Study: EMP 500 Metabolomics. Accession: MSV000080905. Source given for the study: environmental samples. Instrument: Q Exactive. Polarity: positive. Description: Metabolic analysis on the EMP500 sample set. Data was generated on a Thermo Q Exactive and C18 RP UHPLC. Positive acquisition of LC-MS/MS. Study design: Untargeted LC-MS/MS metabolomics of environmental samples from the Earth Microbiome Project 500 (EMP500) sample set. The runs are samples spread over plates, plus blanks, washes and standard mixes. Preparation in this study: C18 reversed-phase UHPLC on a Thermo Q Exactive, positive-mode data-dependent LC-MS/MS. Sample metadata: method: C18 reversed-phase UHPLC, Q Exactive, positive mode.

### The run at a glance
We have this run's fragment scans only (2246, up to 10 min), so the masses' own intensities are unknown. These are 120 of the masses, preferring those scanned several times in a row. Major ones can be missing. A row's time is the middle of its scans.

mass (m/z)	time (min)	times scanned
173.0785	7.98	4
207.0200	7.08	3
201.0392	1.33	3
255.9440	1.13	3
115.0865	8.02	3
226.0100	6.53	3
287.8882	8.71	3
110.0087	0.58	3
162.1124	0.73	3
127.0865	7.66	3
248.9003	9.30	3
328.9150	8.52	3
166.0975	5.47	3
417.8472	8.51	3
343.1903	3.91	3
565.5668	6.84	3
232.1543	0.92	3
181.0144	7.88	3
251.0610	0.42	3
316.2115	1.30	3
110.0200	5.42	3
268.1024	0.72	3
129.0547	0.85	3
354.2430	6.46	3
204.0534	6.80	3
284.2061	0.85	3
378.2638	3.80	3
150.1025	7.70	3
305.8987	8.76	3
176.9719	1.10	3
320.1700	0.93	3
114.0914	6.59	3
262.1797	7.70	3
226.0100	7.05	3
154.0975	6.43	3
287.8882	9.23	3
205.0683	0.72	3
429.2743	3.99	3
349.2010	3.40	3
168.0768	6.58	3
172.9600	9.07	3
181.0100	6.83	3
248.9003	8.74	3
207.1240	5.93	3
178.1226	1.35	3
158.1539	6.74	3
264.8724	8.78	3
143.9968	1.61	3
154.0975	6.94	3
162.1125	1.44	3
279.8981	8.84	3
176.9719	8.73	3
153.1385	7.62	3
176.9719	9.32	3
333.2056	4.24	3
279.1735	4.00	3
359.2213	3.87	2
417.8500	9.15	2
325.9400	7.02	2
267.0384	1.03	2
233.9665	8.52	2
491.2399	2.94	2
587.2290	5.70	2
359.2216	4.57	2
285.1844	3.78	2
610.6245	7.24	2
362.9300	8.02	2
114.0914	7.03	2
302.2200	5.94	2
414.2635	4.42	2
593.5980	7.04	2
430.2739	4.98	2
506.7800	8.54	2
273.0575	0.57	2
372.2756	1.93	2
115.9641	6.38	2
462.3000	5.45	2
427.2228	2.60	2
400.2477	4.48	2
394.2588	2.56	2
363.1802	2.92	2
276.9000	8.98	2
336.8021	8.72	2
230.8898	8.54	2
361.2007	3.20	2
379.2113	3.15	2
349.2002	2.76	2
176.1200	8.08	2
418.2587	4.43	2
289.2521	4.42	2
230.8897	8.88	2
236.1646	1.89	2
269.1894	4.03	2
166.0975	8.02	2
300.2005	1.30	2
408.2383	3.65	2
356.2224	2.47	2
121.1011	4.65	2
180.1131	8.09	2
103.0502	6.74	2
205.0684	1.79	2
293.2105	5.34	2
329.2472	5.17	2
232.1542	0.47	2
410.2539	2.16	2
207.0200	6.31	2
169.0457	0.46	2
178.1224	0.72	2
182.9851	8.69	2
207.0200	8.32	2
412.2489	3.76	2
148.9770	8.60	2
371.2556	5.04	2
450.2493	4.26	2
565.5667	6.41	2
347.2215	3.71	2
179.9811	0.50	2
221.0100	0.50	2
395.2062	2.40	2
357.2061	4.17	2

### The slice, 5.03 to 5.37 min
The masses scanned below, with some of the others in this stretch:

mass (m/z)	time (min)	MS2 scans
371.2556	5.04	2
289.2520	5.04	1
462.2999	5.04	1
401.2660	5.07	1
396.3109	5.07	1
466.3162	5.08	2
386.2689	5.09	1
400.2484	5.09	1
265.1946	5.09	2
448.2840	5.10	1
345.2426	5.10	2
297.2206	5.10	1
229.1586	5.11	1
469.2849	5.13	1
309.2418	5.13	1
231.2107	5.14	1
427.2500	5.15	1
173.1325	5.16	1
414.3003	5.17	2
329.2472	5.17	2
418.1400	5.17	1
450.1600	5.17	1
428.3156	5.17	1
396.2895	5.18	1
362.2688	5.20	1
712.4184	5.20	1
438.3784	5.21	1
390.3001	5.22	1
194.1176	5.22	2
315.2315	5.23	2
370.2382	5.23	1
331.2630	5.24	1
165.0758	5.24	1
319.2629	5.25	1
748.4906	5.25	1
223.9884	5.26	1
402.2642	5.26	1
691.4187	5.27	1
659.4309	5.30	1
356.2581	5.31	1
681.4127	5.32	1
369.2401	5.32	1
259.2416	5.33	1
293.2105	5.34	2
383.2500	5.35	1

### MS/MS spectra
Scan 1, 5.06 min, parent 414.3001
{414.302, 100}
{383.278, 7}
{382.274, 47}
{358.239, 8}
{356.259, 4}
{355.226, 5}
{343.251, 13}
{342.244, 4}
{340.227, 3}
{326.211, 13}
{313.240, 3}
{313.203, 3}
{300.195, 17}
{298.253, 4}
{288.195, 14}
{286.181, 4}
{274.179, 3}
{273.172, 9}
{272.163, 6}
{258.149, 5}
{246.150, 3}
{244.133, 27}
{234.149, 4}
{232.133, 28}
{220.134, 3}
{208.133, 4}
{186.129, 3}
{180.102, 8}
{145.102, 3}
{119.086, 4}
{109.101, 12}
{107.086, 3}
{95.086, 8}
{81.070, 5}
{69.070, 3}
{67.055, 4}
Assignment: C26H40NO3+; most likely C26H39NO3 as [M+H]+. No structure assigned. Confidence 0.84.
Fragment ions: 67.055 = C5H7+; 69.070 = C5H9+; 81.070 = C6H9+; 95.086 = C7H11+; 107.086 = C8H11+; 109.101 = C8H13+; 119.086 = C9H11+; 180.102 = C10H14NO2+; 186.129 = C13H16N+; 208.133 = C12H18NO2+; 220.134 = C13H18NO2+; 232.133 = C14H18NO2+; 234.149 = C14H20NO2+; 244.133 = C15H18NO2+; 246.150 = C15H20NO2+; 258.149 = C16H20NO2+; 272.163 = C17H22NO2+; 273.172 = C17H23NO2+•; 274.179 = C17H24NO2+; 286.181 = C18H24NO2+; 288.195 = C18H26NO2+; 298.253 = C21H32N+; 300.195 = C19H26NO2+; 326.211 = C21H28NO2+; 340.227 = C22H30NO2+; 342.244 = C22H32NO2+; 343.251 = C22H33NO2+•; 355.226 = C23H31O3+; 356.259 = C23H34NO2+; 358.239 = C22H32NO3+; 382.274 = C25H36NO2+; 414.302 = C26H40NO3+ precursor

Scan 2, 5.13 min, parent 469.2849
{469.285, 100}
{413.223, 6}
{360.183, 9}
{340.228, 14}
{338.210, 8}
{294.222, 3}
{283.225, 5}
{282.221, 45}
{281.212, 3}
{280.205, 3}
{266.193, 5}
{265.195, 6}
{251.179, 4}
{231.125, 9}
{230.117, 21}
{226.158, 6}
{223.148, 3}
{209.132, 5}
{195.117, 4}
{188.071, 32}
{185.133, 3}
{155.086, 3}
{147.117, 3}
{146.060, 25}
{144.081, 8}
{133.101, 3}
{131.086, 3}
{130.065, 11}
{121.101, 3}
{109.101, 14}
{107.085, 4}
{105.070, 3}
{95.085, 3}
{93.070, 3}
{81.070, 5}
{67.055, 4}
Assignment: Precursor loses C4H8 to 413.223. Low-mass fragments fit 155.086 C12H11+, 147.117 C11H15+, 144.081 C10H10N+, 133.101 C10H13+, 130.065 C9H8N+, 121.101 C9H13+, 109.101 C8H13+, 107.085 C8H11+, 105.070 C8H9+, 95.085 C7H11+, 93.070 C7H9+, 81.070 C6H9+, 67.055 C5H7+. Possible markers: 130.065 (indole methylene). Formula candidates: C31H37N2O2+, score 0.31. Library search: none.

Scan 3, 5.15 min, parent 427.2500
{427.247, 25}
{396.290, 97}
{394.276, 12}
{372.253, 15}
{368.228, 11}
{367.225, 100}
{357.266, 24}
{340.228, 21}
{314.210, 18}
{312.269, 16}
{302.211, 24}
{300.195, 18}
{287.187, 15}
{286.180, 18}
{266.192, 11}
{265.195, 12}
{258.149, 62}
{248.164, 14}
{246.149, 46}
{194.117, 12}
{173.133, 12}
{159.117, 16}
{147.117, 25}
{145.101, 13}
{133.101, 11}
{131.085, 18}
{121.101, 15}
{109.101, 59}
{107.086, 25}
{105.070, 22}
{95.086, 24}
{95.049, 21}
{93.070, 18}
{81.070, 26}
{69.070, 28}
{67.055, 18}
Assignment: Low-mass fragments fit 173.133 C13H17+, 159.117 C12H15+, 147.117 C11H15+, 133.101 C10H13+, 121.101 C9H13+, 109.101 C8H13+, 107.086 C8H11+, 105.070 C8H9+, 95.086 C7H11+, 95.049 C6H7O+, 93.070 C7H9+, 81.070 C6H9+, 69.070 C5H9+, 67.055 C5H7+. No formula scored well. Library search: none.

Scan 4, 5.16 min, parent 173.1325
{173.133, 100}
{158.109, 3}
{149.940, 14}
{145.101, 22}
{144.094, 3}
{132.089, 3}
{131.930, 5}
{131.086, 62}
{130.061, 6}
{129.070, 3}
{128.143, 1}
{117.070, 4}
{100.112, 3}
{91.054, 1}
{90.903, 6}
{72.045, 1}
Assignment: Composition C13H17+; not identified further. Confidence 0.99.
Possible structures for C13H18O [M+H-H2O]+ (probability): 0.10 4,6,7-trimethyl-1,2,3,4-tetrahydronaphthalen-1-ol, Cc1cc2c(cc1C)C(O)CCC2C; 0.04 2,2,4,7-tetramethyl-1,3-dihydroinden-1-ol, Cc1ccc(C)c2c1CC(C)(C)C2O; 0.86 other
Fragment ions: 117.070 = C9H9+; 129.070 = C10H9+; 173.133 = C13H17+ precursor

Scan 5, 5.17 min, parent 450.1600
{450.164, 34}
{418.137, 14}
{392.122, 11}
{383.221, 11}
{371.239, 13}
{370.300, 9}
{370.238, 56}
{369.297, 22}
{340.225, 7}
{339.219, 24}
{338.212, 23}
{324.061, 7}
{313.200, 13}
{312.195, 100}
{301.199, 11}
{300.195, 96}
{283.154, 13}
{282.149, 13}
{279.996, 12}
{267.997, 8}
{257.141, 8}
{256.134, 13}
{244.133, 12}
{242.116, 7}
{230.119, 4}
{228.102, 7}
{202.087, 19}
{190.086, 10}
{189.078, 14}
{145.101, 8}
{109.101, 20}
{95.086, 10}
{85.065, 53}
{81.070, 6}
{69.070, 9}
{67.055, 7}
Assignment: Low-mass fragments fit 109.101 C8H13+, 95.086 C7H11+, 85.065 C5H9O+, 81.070 C6H9+, 69.070 C5H9+, 67.055 C5H7+. No formula scored well. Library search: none.

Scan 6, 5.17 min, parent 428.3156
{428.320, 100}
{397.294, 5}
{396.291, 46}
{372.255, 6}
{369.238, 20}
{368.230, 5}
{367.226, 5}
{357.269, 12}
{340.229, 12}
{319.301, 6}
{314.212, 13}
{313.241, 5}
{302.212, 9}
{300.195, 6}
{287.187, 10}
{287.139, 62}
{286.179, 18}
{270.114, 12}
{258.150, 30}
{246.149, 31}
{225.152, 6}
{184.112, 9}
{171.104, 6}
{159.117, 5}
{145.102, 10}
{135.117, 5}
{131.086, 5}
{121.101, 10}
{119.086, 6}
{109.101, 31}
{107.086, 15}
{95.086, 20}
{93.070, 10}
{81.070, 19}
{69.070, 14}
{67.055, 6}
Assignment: Precursor loses CH4O to 396.291. Low-mass fragments fit 159.117 C12H15+, 135.117 C10H15+, 121.101 C9H13+, 119.086 C9H11+, 109.101 C8H13+, 107.086 C8H11+, 95.086 C7H11+, 93.070 C7H9+, 81.070 C6H9+, 69.070 C5H9+, 67.055 C5H7+. No formula scored well. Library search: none.

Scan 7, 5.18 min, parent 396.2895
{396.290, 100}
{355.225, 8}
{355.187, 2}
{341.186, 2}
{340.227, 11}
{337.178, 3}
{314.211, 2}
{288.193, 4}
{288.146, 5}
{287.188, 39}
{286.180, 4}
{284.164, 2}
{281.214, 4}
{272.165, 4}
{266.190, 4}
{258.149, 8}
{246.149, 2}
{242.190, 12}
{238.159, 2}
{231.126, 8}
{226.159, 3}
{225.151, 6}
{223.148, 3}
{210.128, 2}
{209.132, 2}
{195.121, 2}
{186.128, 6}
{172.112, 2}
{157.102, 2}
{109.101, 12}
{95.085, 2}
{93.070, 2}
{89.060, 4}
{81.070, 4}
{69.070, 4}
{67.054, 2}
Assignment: Ion formula probably C26H38NO2+. May be an in-source fragment. Confidence 0.68.
Fragment ions: 67.054 = C5H7+; 69.070 = C5H9+; 81.070 = C6H9+; 93.070 = C7H9+; 95.085 = C7H11+; 109.101 = C8H13+; 157.102 = C12H13+; 186.128 = C13H16N+; 210.128 = C15H16N+; 223.148 = C17H19+; 225.151 = C16H19N+•; 226.159 = C16H20N+; 231.126 = C14H17NO2+•; 238.159 = C17H20N+; 242.190 = C17H24N+; 246.149 = C15H20NO2+; 258.149 = C16H20NO2+; 266.190 = C19H24N+; 272.165 = C17H22NO2+; 284.164 = C18H22NO2+; 286.180 = C18H24NO2+; 287.188 = C18H25NO2+•; 314.211 = C20H28NO2+; 340.227 = C22H30NO2+; 396.290 = C26H38NO2+ precursor

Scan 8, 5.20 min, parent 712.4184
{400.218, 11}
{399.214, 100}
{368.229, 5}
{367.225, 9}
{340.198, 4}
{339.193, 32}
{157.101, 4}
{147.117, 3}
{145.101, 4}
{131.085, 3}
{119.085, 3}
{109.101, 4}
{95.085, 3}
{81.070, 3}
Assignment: Formula candidates: C37H63NO10P+, score 0.15. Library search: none.

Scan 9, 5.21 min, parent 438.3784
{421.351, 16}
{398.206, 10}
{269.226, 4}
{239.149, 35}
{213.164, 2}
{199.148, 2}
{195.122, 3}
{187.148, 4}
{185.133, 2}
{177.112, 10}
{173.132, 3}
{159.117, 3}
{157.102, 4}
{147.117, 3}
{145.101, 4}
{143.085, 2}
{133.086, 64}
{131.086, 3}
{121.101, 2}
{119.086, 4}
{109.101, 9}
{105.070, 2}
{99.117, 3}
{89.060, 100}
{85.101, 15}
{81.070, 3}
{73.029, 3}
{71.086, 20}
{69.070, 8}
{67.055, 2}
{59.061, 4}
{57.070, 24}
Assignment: C23H52NO6+; most likely C23H48O6 as [M+NH4]+. No structure assigned. Confidence 0.91. Likely class: Organooxygen compounds.
Possible structures for C23H48O6 [M+NH4]+ (probability): 0.28 2-[2-[2-[2-(2-tridecoxyethoxy)ethoxy]ethoxy]ethoxy]ethanol, CCCCCCCCCCCCCOCCOCCOCCOCCOCCO; 0.72 other
Fragment ions: 57.070 = C4H9+; 69.070 = C5H9+; 71.086 = C5H11+; 85.101 = C6H13+; 109.101 = C8H13+; 119.086 = C9H11+; 239.149 = C10H23O6+; 421.351 = C23H49O6+

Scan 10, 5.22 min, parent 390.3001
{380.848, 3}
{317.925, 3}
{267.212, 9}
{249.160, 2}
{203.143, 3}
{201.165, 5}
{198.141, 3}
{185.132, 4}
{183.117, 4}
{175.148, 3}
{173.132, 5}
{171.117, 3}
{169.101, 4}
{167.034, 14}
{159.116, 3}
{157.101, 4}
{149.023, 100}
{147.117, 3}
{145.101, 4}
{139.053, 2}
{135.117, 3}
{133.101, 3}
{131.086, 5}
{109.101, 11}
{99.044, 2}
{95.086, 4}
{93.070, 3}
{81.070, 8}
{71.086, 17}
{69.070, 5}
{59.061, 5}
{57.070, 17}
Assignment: Ion formula probably C24H40NO3+. A better scan would help confirm this. Confidence 0.83.
Fragment ions: 57.070 = C4H9+; 69.070 = C5H9+; 71.086 = C5H11+; 81.070 = C6H9+; 109.101 = C8H13+; 149.023 = C8H5O3+; 157.101 = C12H13+; 173.132 = C13H17+; 183.117 = C14H15+

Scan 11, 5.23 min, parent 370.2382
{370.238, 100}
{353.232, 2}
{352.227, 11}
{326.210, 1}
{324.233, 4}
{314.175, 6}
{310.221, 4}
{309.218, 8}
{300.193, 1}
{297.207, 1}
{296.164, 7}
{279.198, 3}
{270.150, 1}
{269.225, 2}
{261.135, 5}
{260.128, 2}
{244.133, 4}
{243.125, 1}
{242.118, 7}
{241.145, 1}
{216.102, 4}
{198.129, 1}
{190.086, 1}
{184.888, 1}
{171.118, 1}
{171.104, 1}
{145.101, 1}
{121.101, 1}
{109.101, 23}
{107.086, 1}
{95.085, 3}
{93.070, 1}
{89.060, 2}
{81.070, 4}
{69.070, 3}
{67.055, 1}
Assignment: Ion formula probably C23H32NO3+. Confidence 0.59.
Fragment ions: 67.055 = C5H7+; 69.070 = C5H9+; 81.070 = C6H9+; 93.070 = C7H9+; 95.085 = C7H11+; 107.086 = C8H11+; 109.101 = C8H13+; 121.101 = C9H13+; 171.118 = C13H15+; 190.086 = C11H12NO2+; 198.129 = C14H16N+; 216.102 = C13H14NO2+; 242.118 = C15H16NO2+; 244.133 = C15H18NO2+; 260.128 = C15H18NO3+; 261.135 = C15H19NO3+•; 269.225 = C20H29+; 270.150 = C17H20NO2+; 279.198 = C20H25N+•; 296.164 = C19H22NO2+; 314.175 = C19H24NO3+; 324.233 = C22H30NO+; 352.227 = C23H30NO2+; 370.238 = C23H32NO3+ precursor

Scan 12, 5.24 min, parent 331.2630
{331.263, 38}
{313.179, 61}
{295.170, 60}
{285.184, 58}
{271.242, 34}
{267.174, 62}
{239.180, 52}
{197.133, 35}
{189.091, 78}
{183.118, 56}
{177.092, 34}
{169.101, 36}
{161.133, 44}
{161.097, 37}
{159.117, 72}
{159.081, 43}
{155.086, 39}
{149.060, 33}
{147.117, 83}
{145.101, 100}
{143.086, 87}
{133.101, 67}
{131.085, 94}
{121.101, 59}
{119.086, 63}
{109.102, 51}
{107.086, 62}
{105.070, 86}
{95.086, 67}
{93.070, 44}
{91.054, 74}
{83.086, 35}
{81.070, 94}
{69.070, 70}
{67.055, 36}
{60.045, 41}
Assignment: Composition C22H35O2+; not identified further. Confidence 0.99.
Fragment ions: 67.055 = C5H7+; 69.070 = C5H9+; 81.070 = C6H9+; 83.086 = C6H11+; 91.054 = C7H7+; 93.070 = C7H9+; 95.086 = C7H11+; 105.070 = C8H9+; 107.086 = C8H11+; 109.102 = C8H13+; 119.086 = C9H11+; 121.101 = C9H13+; 133.101 = C10H13+; 143.086 = C11H11+; 147.117 = C11H15+; 149.060 = C9H9O2+; 155.086 = C12H11+; 159.081 = C11H11O+; 159.117 = C12H15+; 161.097 = C11H13O+; 161.133 = C12H17+; 169.101 = C13H13+; 177.092 = C11H13O2+; 189.091 = C12H13O2+; 271.242 = C20H31+; 331.263 = C22H35O2+ precursor

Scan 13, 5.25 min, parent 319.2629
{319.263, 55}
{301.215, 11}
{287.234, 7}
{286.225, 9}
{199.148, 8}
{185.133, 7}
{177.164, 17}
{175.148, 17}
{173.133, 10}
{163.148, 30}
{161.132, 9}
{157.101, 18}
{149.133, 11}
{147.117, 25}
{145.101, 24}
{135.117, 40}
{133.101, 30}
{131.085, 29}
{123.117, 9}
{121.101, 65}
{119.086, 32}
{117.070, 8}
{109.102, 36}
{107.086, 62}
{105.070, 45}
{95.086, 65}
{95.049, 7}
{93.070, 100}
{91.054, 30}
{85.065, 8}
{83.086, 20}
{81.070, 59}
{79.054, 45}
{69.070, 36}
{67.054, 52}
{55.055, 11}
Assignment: A weak lead: FA 20:3;O methyl ester, C21H36O3, [M+H-H2O]+. Confidence 0.72.
Fragment ions: 55.055 = C4H7+; 67.054 = C5H7+; 69.070 = C5H9+; 79.054 = C6H7+; 81.070 = C6H9+; 83.086 = C6H11+; 85.065 = C5H9O+; 91.054 = C7H7+; 93.070 = C7H9+; 95.049 = C6H7O+; 95.086 = C7H11+; 105.070 = C8H9+; 107.086 = C8H11+; 109.102 = C8H13+; 117.070 = C9H9+; 119.086 = C9H11+; 121.101 = C9H13+; 123.117 = C9H15+; 133.101 = C10H13+; 135.117 = C10H15+; 147.117 = C11H15+; 149.133 = C11H17+; 157.101 = C12H13+; 161.132 = C12H17+; 163.148 = C12H19+; 173.133 = C13H17+; 175.148 = C13H19+; 177.164 = C13H21+; 319.263 = C21H35O2+ precursor

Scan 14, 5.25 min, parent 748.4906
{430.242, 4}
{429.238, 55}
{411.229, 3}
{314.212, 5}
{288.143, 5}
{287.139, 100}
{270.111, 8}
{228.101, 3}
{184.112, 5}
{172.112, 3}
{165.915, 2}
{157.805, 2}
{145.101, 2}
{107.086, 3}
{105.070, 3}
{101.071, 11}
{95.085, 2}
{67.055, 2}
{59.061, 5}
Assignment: Low-mass fragments fit 101.071 C4H9N2O+, 59.061 C2H7N2+. No formula scored well. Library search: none.

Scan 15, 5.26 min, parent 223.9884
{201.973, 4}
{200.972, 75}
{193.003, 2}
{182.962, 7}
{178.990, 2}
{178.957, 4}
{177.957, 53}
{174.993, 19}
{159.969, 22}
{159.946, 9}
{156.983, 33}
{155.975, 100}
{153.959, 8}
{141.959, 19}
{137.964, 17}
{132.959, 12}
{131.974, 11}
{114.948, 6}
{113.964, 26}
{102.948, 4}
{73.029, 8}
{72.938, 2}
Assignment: Reads as inorganic or metal-containing ion. Confidence 0.80.

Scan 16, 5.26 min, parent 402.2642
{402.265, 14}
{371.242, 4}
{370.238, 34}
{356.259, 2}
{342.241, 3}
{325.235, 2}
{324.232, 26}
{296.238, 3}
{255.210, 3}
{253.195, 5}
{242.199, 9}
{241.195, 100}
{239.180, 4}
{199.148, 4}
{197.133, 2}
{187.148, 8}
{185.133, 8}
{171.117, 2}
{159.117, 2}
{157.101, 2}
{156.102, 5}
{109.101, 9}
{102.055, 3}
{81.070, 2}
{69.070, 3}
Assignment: Ion formula probably C24H36NO4+. Confidence 0.81.
Fragment ions: 109.101 = C8H13+; 156.102 = C8H14NO2+; 185.133 = C14H17+; 187.148 = C14H19+; 199.148 = C15H19+; 241.195 = C18H25+; 253.195 = C19H25+; 324.232 = C22H30NO+; 370.238 = C23H32NO3+; 402.265 = C24H36NO4+ precursor

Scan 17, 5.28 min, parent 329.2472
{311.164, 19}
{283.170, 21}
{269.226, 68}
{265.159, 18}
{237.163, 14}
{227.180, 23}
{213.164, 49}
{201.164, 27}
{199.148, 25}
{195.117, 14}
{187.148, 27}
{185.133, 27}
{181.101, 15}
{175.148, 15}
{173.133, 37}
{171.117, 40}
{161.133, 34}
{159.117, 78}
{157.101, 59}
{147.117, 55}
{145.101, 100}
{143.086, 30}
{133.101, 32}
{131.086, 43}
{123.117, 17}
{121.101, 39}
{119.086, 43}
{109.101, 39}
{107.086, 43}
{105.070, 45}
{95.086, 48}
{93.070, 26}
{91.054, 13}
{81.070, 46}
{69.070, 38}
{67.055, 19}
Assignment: Composition C22H33O2+; not identified further. Confidence 1.00.
Fragment ions: 67.055 = C5H7+; 69.070 = C5H9+; 81.070 = C6H9+; 91.054 = C7H7+; 93.070 = C7H9+; 95.086 = C7H11+; 105.070 = C8H9+; 107.086 = C8H11+; 109.101 = C8H13+; 119.086 = C9H11+; 121.101 = C9H13+; 123.117 = C9H15+; 133.101 = C10H13+; 143.086 = C11H11+; 147.117 = C11H15+; 157.101 = C12H13+; 159.117 = C12H15+; 161.133 = C12H17+; 171.117 = C13H15+; 173.133 = C13H17+; 175.148 = C13H19+; 185.133 = C14H17+; 187.148 = C14H19+; 199.148 = C15H19+; 201.164 = C15H21+; 213.164 = C16H21+; 227.180 = C17H23+; 269.226 = C20H29+

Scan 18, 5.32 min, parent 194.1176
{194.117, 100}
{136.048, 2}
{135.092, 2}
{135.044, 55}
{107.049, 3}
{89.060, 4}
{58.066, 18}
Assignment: C11H16NO2+; most likely C11H16NO2 as [M]+. No structure assigned. Confidence 0.87.
Possible structures for C11H16NO2 [M]+ (probability): 0.57 (4-carboxyphenyl)methyl-trimethylazanium, C[N+](C)(C)Cc1ccc(C(=O)O)cc1; 0.06 (3-carboxyphenyl)methyl-trimethylazanium, C[N+](C)(C)Cc1cccc(C(=O)O)c1; 0.37 other
Fragment ions: 58.066 = C3H8N+; 107.049 = C7H7O+; 135.044 = C8H7O2+; 194.117 = C11H16NO2+ precursor

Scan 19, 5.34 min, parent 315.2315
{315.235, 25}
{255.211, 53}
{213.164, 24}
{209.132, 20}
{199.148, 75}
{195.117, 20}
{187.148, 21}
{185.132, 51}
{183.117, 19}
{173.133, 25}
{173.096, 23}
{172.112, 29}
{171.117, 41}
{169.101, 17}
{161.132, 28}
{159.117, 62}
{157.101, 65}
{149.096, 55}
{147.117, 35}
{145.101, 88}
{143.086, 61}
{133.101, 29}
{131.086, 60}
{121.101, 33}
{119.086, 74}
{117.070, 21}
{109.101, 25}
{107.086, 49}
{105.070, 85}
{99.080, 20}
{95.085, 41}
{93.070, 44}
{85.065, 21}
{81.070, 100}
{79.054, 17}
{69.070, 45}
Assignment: Composition C21H31O2+; not identified further. Confidence 1.00.
Fragment ions: 69.070 = C5H9+; 79.054 = C6H7+; 81.070 = C6H9+; 85.065 = C5H9O+; 93.070 = C7H9+; 95.085 = C7H11+; 99.080 = C6H11O+; 105.070 = C8H9+; 107.086 = C8H11+; 109.101 = C8H13+; 117.070 = C9H9+; 119.086 = C9H11+; 121.101 = C9H13+; 133.101 = C10H13+; 143.086 = C11H11+; 147.117 = C11H15+; 149.096 = C10H13O+; 157.101 = C12H13+; 159.117 = C12H15+; 161.132 = C12H17+; 169.101 = C13H13+; 171.117 = C13H15+; 173.096 = C12H13O+; 173.133 = C13H17+; 183.117 = C14H15+; 185.132 = C14H17+; 187.148 = C14H19+; 199.148 = C15H19+; 213.164 = C16H21+; 255.211 = C19H27+; 315.235 = C21H31O2+ precursor

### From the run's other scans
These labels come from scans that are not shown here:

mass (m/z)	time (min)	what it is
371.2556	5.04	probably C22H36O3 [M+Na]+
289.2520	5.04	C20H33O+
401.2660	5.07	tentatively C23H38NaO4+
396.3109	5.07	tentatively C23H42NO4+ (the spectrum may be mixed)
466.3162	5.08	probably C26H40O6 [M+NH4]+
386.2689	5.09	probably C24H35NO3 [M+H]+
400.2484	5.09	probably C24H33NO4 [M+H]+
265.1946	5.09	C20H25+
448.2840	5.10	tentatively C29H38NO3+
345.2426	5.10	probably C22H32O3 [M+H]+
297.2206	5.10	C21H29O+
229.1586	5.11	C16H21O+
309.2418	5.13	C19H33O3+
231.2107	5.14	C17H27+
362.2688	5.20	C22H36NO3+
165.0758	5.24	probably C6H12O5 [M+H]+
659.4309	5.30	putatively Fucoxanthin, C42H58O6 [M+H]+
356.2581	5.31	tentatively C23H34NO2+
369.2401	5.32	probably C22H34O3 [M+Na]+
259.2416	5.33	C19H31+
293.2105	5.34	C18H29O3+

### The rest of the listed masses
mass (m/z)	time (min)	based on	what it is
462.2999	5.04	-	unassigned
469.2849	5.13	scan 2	unassigned
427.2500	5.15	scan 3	unassigned
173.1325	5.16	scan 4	C13H17+
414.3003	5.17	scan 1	probably C26H39NO3 [M+H]+
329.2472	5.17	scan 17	C22H33O2+
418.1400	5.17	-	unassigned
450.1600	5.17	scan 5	unassigned
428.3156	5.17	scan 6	unassigned
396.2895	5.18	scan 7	tentatively C26H38NO2+
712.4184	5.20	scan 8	unassigned
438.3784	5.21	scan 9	probably C23H48O6 [M+NH4]+
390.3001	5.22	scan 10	tentatively C24H40NO3+
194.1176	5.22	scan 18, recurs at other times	probably C11H16NO2 [M]+ (perhaps background, or a peak's tail)
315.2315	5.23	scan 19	C21H31O2+
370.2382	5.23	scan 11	tentatively C23H32NO3+
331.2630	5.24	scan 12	C22H35O2+
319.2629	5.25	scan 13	tentatively FA 20:3;O methyl ester, C21H36O3 [M+H-H2O]+
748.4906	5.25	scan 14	unassigned
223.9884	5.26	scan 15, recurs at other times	probably an inorganic or metal-containing ion (perhaps background, or a peak's tail)
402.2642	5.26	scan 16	tentatively C24H36NO4+
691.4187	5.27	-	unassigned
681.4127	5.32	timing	probably [M+Na]+ of the molecule that gives 659.4309 (putatively Fucoxanthin)
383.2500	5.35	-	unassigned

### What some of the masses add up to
- At 5.30 min, 2 masses probably come from one molecule, putatively Fucoxanthin (C42H58O6): 659.4309 [M+H]+ and 681.4127 [M+Na]+.